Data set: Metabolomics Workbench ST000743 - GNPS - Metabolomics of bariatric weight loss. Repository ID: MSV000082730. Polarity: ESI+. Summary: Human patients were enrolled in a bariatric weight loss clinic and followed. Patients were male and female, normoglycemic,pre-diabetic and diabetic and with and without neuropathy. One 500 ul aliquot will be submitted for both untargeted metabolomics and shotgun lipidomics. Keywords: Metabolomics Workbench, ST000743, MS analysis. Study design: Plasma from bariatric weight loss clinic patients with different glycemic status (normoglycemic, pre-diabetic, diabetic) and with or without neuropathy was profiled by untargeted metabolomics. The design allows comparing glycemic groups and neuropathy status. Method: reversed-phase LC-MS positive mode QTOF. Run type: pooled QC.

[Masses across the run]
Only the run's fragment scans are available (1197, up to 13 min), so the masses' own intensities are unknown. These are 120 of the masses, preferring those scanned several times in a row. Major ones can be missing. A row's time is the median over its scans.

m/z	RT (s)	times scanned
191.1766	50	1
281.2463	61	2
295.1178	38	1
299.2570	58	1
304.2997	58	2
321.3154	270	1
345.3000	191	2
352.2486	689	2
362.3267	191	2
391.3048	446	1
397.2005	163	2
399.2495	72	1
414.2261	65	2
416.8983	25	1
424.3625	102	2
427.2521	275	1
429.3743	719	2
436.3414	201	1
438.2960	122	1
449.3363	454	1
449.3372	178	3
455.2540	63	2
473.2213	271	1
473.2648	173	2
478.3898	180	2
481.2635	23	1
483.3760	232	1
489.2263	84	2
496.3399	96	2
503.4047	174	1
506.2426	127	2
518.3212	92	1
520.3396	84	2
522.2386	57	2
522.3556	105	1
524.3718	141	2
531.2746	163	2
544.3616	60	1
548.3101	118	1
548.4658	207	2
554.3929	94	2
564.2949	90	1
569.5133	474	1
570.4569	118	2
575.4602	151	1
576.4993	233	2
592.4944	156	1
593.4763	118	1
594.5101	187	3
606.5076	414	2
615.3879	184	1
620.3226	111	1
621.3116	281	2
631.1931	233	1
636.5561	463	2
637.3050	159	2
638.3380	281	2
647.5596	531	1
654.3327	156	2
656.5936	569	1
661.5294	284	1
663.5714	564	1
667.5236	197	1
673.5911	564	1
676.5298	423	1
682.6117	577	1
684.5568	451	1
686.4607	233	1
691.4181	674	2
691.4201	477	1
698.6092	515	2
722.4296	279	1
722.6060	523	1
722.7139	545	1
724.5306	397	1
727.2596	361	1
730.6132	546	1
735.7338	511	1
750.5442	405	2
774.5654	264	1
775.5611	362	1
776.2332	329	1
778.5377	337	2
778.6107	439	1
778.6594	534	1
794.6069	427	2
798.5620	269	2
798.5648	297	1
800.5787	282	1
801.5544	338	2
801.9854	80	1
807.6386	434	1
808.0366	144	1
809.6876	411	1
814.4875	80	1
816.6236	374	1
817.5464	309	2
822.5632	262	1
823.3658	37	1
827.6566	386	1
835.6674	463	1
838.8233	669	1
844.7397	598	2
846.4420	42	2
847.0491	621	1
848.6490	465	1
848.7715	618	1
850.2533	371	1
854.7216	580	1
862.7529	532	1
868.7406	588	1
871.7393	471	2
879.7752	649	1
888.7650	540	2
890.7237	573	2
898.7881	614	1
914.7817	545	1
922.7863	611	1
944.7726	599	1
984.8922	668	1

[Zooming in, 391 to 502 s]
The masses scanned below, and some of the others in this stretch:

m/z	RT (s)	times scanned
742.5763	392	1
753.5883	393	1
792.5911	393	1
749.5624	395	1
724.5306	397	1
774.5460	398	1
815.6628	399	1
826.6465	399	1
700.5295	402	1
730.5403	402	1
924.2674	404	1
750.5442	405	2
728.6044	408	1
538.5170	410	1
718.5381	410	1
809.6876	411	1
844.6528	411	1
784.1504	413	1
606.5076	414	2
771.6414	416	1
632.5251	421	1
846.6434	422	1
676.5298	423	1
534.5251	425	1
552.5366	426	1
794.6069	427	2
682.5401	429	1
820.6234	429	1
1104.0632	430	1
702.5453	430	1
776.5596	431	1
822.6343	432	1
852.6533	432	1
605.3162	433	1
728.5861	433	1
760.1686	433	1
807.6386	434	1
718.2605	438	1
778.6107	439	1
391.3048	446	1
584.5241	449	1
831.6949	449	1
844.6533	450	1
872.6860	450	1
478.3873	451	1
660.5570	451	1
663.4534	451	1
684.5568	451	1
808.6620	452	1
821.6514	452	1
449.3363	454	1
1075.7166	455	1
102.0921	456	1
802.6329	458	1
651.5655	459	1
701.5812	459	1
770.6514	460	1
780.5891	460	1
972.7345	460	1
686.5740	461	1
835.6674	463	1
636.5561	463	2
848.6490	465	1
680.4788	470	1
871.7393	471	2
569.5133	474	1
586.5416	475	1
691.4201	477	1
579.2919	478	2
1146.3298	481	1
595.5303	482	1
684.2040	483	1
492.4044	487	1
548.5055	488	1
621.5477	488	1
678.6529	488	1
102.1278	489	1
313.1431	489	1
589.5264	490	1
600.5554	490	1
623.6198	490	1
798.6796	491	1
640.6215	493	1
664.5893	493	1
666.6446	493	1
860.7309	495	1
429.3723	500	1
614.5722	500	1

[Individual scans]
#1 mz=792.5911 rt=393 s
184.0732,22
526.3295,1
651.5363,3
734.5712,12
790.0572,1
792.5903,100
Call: Lipid: PC O-38:6 (C46H82NO7P, [M+H]+). Sum composition; the individual chains are not resolved.
Fragment ions:
  184.0732 C5H15NO4P+
  651.5363 C43H71O4+
  792.5903 precursor

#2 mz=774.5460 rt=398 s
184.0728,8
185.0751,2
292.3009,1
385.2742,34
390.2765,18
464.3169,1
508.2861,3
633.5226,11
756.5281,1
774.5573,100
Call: Composition C45H77NO7P+; not identified further. Likely class: Glycerophospholipids.
Fragment ions:
  184.0728 C5H15NO4P+
  385.2742 C25H37O3+
  390.2765 C20H41NO4P+

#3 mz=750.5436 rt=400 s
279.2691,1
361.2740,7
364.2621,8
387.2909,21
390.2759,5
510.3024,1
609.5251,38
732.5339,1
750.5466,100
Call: C43H77NO7P+; most likely C43H76NO7P as [M+H]+. No structure assigned. Likely class: Glycerophospholipids.
Fragment ions:
  361.2740 C23H37O3+
  387.2909 C25H39O3+
  390.2759 C20H41NO4P+
  609.5251 C41H69O3+
  750.5466 precursor

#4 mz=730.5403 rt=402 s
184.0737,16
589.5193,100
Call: Ion formula probably C40H77NO8P+. Likely class: Glycerophospholipids.
Fragment ions:
  184.0737 C5H15NO4P+
  589.5193 C38H69O4+

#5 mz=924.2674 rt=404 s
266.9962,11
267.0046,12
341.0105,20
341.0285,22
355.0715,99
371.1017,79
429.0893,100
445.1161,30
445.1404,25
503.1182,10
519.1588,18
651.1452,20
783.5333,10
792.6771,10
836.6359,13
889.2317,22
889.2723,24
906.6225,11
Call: Likely siloxane background ion.

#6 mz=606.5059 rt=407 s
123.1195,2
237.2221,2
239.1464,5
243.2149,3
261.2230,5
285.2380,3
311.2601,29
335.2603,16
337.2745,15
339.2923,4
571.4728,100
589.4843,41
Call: Composition C37H68NO5+; not identified further. Likely class: Glycerolipids.
Fragment ions:
  311.2601 C22H33N+•
  337.2745 C21H37O3+
  571.4728 C37H63O4+ (loss of H2O + NH3)
  589.4843 C37H65O5+ (loss of NH3)

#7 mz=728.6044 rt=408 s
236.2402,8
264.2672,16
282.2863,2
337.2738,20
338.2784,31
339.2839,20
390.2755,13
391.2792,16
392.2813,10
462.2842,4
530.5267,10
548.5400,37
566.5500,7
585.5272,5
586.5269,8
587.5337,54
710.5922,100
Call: C42H82NO8+; most likely C42H81NO8 as [M+H]+. No structure assigned. Likely class: Sphingolipids.
Fragment ions:
  337.2738 C21H37O3+
  390.2755 C24H38O4+•
  392.2813 C23H38NO4+
  548.5400 C36H70NO2+
  566.5500 C36H72NO3+
  585.5272 C39H69O3+
  710.5922 C42H80NO7+ (loss of H2O)

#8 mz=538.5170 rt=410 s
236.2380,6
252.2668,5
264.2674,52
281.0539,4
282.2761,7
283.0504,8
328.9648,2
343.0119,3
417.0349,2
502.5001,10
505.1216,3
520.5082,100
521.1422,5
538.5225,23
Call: Level 3: C34H67NO3 | [M+H]+ | Cer 18:1;O2/16:0 or isomer. Class: ceramide.
Fragment ions:
  264.2674 C18H34N+
  502.5001 C34H64NO+ (loss of 2 H2O)
  520.5082 C34H66NO2+ (loss of H2O)
  538.5225 precursor

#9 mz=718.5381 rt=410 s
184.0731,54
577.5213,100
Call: Composition C39H77NO8P+; not identified further. Likely class: Glycerophospholipids.
Fragment ions:
  184.0731 C5H15NO4P+
  577.5213 C37H69O4+

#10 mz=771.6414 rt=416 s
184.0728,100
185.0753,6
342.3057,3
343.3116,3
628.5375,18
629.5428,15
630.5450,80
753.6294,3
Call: sphingomyelin; SM 39:2;O2; C44H87N2O6P; [M+H]+.
Fragment ions:
  184.0728 C5H15NO4P+

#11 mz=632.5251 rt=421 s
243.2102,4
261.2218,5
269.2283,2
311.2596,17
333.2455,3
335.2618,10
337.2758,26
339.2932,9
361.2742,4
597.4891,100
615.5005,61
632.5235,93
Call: Composition C39H70NO5+; not identified further. Likely class: Glycerolipids.
Fragment ions:
  261.2218 C18H29O+
  311.2596 C19H35O3+
  335.2618 C24H33N+•
  337.2758 C24H35N+•
  361.2742 C23H37O3+
  597.4891 C39H65O4+ (loss of H2O + NH3)
  615.5005 C39H67O5+ (loss of NH3)
  632.5235 precursor

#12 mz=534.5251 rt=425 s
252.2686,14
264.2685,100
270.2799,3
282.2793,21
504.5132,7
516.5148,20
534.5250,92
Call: Composition C35H68NO2+; not identified further. Likely class: Sphingolipids.
Fragment ions:
  252.2686 C17H34N+
  264.2685 C18H34N+
  282.2793 C18H36NO+
  504.5132 C34H66NO+ (loss of CH2O)
  516.5148 C35H66NO+ (loss of H2O)
  534.5250 precursor

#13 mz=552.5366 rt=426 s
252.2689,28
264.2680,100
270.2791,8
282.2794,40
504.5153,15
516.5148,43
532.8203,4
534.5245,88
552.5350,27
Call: ceramide; Cer 18:1;O2/17:0; C35H69NO3; [M+H]+.
Fragment ions:
  252.2689 C17H34N+
  264.2680 C18H34N+
  270.2791 C17H36NO+
  282.2794 C18H36NO+
  504.5153 C34H66NO+ (loss of CH4O2)
  516.5148 C35H66NO+ (loss of 2 H2O)
  534.5245 C35H68NO2+ (loss of H2O)
  552.5350 precursor

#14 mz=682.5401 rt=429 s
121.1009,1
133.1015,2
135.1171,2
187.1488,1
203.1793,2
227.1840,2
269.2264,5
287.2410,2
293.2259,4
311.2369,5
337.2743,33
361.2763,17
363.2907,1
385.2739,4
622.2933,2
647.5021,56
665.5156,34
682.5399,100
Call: Composition C43H72NO5+; not identified further. Likely class: Glycerolipids.
Fragment ions:
  269.2264 C20H29+
  293.2259 C22H29+
  311.2369 C22H31O+
  337.2743 C21H37O3+
  361.2763 C26H35N+•
  385.2739 C25H37O3+
  647.5021 C43H67O4+ (loss of H2O + NH3)
  665.5156 C43H69O5+ (loss of NH3)
  682.5399 precursor

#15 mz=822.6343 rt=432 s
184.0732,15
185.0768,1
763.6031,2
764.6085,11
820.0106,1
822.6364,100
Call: Lipid: PC O-40:5 (C48H88NO7P, [M+H]+).
Fragment ions:
  184.0732 C5H15NO4P+
  763.6031 C46H84O6P+ (loss of C2H5NO)
  764.6085 C46H85O6P+•
  822.6364 precursor

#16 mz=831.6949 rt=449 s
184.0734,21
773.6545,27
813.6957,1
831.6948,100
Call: Ion formula probably C47H96N2O7P+.
Fragment ions:
  184.0734 C5H15NO4P+
  773.6545 C44H90N2O6P+ (loss of C3H6O)
  831.6948 precursor

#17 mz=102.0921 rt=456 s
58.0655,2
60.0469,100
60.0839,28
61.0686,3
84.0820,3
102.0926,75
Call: Ion formula probably C5H12NO+.

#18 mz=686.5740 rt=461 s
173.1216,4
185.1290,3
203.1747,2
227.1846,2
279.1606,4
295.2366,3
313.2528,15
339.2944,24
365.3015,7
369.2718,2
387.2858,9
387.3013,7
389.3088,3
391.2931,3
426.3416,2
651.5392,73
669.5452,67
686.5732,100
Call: Composition C43H76NO5+; not identified further. A better scan would help confirm this.

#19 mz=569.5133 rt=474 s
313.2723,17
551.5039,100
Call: Ion formula probably C35H69O5+.
Fragment ions:
  313.2723 C19H37O3+
  551.5039 C35H67O4+ (loss of H2O)

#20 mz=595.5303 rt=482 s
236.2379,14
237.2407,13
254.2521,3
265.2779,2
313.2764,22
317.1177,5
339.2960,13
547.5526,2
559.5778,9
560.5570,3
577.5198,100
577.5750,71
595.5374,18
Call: Ion formula probably C37H71O5+. A better scan would help confirm this.

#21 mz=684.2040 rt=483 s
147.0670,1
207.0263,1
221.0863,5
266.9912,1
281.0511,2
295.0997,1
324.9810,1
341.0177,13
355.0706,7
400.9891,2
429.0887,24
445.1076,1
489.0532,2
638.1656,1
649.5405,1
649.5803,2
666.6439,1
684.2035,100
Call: Likely siloxane background ion.

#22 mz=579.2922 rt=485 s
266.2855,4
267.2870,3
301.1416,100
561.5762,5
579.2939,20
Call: Ion formula probably C32H44NaO8+.
Fragment ions:
  301.1416 C16H22NaO4+
  579.2939 precursor

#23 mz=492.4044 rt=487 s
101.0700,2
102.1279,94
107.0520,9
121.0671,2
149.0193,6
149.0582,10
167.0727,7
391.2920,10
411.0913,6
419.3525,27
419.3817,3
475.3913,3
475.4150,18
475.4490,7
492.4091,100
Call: Candidate ion formulas, none certain: C30H54NO4+, score 0.18. Small ions: 102.1279 C6H16N+.

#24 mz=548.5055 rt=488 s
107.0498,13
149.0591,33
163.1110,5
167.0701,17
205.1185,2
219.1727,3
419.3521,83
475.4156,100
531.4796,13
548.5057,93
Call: [M+NH4]+ of C35H62O3; probably Irganox 1076, CCCCCCCCCCCCCCCCCCOC(=O)CCc1cc(C(C)(C)C)c(O)c(C(C)(C)C)c1 or a near isomer. Likely class: Fatty Acyls.
Fragment ions:
  107.0498 C7H7O+
  149.0591 C9H9O2+
  163.1110 C11H15O+
  167.0701 C9H11O3+
  419.3521 C27H47O3+
  475.4156 C31H55O3+ (loss of C4H11N)
  531.4796 C35H63O3+ (loss of NH3)
  548.5057 precursor

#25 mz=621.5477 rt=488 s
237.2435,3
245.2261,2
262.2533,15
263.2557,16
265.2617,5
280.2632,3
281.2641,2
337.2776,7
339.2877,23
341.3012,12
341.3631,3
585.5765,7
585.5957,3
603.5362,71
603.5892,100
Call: Ion formula probably C39H73O5+.

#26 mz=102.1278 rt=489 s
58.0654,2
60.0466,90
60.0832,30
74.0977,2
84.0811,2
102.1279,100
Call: Ion formula probably C6H16N+.

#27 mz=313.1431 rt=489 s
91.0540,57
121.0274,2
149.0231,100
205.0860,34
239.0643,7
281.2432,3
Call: [M+H]+ of C19H20O4; probably Benzyl butyl phthalate, CCCCOC(=O)c1ccccc1C(=O)OCc1ccccc1 or a near isomer. Likely class: Benzene and substituted derivatives.
Possible structures for C19H20O4 [M+H]+ (probability):
  Benzyl butyl phthalate, CCCCOC(=O)c1ccccc1C(=O)OCc1ccccc1, p=0.45
  something else, p=0.55
Fragment ions:
  91.0540 C7H7+
  149.0231 C8H5O3+
  205.0860 C12H13O3+

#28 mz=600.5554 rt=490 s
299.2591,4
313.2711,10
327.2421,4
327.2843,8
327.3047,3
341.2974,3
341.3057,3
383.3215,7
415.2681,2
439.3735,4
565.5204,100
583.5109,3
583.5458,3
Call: Candidate ion formulas, none certain: C36H74NO5+, score 0.63.

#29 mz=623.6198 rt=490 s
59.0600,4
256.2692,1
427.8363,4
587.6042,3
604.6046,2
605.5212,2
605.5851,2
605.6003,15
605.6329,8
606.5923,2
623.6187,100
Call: Likely inorganic or metal-containing ion.

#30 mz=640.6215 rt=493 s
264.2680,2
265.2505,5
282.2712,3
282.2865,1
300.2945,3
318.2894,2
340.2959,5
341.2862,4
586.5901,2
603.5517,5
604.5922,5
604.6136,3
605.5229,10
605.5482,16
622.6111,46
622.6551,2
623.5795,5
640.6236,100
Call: A weak lead: Cer 40:0;O3, C40H81NO4, [M+H]+. A better scan would help confirm this.
Fragment ions:
  264.2680 C18H34N+
  586.5901 C40H76NO+ (loss of 3 H2O)
  622.6111 C40H80NO3+ (loss of H2O)
  640.6236 precursor

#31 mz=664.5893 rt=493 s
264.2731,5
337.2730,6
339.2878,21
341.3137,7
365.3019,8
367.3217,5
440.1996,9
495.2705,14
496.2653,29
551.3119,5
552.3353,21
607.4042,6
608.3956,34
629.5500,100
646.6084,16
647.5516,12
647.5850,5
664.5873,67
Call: C41H78NO5+; most likely C41H74O5 as [M+NH4]+. No structure assigned.

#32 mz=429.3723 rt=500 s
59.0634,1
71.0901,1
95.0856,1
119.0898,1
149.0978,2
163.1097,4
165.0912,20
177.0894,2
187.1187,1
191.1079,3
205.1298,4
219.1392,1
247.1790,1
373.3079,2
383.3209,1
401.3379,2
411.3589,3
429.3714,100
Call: Composition C29H49O2+; not identified further.

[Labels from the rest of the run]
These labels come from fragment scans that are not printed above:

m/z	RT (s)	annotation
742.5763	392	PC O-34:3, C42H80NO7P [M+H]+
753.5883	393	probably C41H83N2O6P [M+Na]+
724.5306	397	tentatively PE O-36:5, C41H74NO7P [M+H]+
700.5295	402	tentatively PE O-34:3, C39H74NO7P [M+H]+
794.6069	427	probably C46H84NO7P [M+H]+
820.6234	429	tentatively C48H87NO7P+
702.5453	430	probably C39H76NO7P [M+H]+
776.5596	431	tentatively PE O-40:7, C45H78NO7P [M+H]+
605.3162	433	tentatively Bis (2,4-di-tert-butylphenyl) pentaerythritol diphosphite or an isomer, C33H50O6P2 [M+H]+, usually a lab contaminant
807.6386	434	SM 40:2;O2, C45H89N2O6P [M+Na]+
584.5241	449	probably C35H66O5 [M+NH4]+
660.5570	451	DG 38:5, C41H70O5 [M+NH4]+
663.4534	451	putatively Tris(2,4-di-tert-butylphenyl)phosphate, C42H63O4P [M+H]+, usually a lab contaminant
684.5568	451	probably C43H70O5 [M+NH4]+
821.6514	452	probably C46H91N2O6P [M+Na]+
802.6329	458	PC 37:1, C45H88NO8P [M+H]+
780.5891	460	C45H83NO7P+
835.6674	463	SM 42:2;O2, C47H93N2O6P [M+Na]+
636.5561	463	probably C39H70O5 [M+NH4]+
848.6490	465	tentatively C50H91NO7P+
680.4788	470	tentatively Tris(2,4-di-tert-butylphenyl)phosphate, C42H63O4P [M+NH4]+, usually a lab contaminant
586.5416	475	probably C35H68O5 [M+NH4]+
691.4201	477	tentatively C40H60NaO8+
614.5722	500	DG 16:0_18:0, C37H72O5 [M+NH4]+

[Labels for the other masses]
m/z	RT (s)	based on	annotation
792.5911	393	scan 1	PC O-38:6, C46H82NO7P [M+H]+
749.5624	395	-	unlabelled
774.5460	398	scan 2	C45H77NO7P+
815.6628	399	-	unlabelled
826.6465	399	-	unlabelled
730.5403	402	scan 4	tentatively C40H77NO8P+
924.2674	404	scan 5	probably a siloxane background ion
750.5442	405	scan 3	probably C43H76NO7P [M+H]+
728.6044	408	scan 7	probably C42H81NO8 [M+H]+
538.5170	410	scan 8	tentatively Cer 18:1;O2/16:0 or an isomer, C34H67NO3 [M+H]+
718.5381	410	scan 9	C39H77NO8P+
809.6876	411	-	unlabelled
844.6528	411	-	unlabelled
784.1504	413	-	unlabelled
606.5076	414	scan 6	C37H68NO5+
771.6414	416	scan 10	SM 39:2;O2, C44H87N2O6P [M+H]+
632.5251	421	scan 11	C39H70NO5+
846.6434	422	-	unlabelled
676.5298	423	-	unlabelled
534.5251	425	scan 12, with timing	probably [M+H-H2O]+ of the molecule that gives 552.5366 (Cer 18:1;O2/17:0)
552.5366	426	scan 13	Cer 18:1;O2/17:0, C35H69NO3 [M+H]+
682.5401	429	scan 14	C43H72NO5+
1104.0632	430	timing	probably [2M+H]+ of the molecule that gives 552.5366 (Cer 18:1;O2/17:0)
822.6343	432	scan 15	PC O-40:5, C48H88NO7P [M+H]+
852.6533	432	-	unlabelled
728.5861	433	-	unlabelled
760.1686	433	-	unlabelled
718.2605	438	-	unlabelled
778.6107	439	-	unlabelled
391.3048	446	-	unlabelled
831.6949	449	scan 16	tentatively C47H96N2O7P+
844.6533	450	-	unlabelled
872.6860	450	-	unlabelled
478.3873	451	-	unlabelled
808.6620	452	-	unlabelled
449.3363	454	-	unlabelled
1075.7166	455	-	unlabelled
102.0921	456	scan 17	tentatively C5H12NO+
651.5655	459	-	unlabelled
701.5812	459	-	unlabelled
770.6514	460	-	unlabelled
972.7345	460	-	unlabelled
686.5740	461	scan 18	probably C43H76NO5+
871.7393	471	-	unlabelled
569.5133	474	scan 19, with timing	probably [M+H]+ of the molecule that gives 586.5416 (C35H68O5)
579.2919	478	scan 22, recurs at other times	tentatively C32H44NaO8+ (perhaps background, or a peak's tail)
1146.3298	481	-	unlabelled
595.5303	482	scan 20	tentatively C37H71O5+
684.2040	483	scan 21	probably a siloxane background ion
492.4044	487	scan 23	unlabelled
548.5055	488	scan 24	likely Irganox 1076 or an isomer, C35H62O3 [M+NH4]+, usually a lab contaminant
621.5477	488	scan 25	tentatively C39H73O5+
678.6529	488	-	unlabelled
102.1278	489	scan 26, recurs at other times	tentatively C6H16N+ (perhaps background, or a peak's tail)
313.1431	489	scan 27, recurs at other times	likely Benzyl butyl phthalate or an isomer, C19H20O4 [M+H]+, usually a lab contaminant (perhaps background, or a peak's tail)
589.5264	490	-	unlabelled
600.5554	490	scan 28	unlabelled
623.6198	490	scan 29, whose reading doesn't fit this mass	unlabelled
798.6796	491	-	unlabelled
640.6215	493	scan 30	tentatively Cer 40:0;O3, C40H81NO4 [M+H]+
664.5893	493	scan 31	probably C41H74O5 [M+NH4]+
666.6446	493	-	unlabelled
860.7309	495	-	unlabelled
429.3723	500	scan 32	probably C29H49O2+

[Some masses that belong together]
- At 426 s, 3 masses probably come from one molecule, Cer 18:1;O2/17:0 (C35H69NO3): 552.5366 [M+H]+, 534.5251 [M+H-H2O]+ and 1104.0632 [2M+H]+.
- At 475 s, 2 masses probably come from one molecule, C35H68O5: 586.5416 [M+NH4]+ and 569.5133 [M+H]+.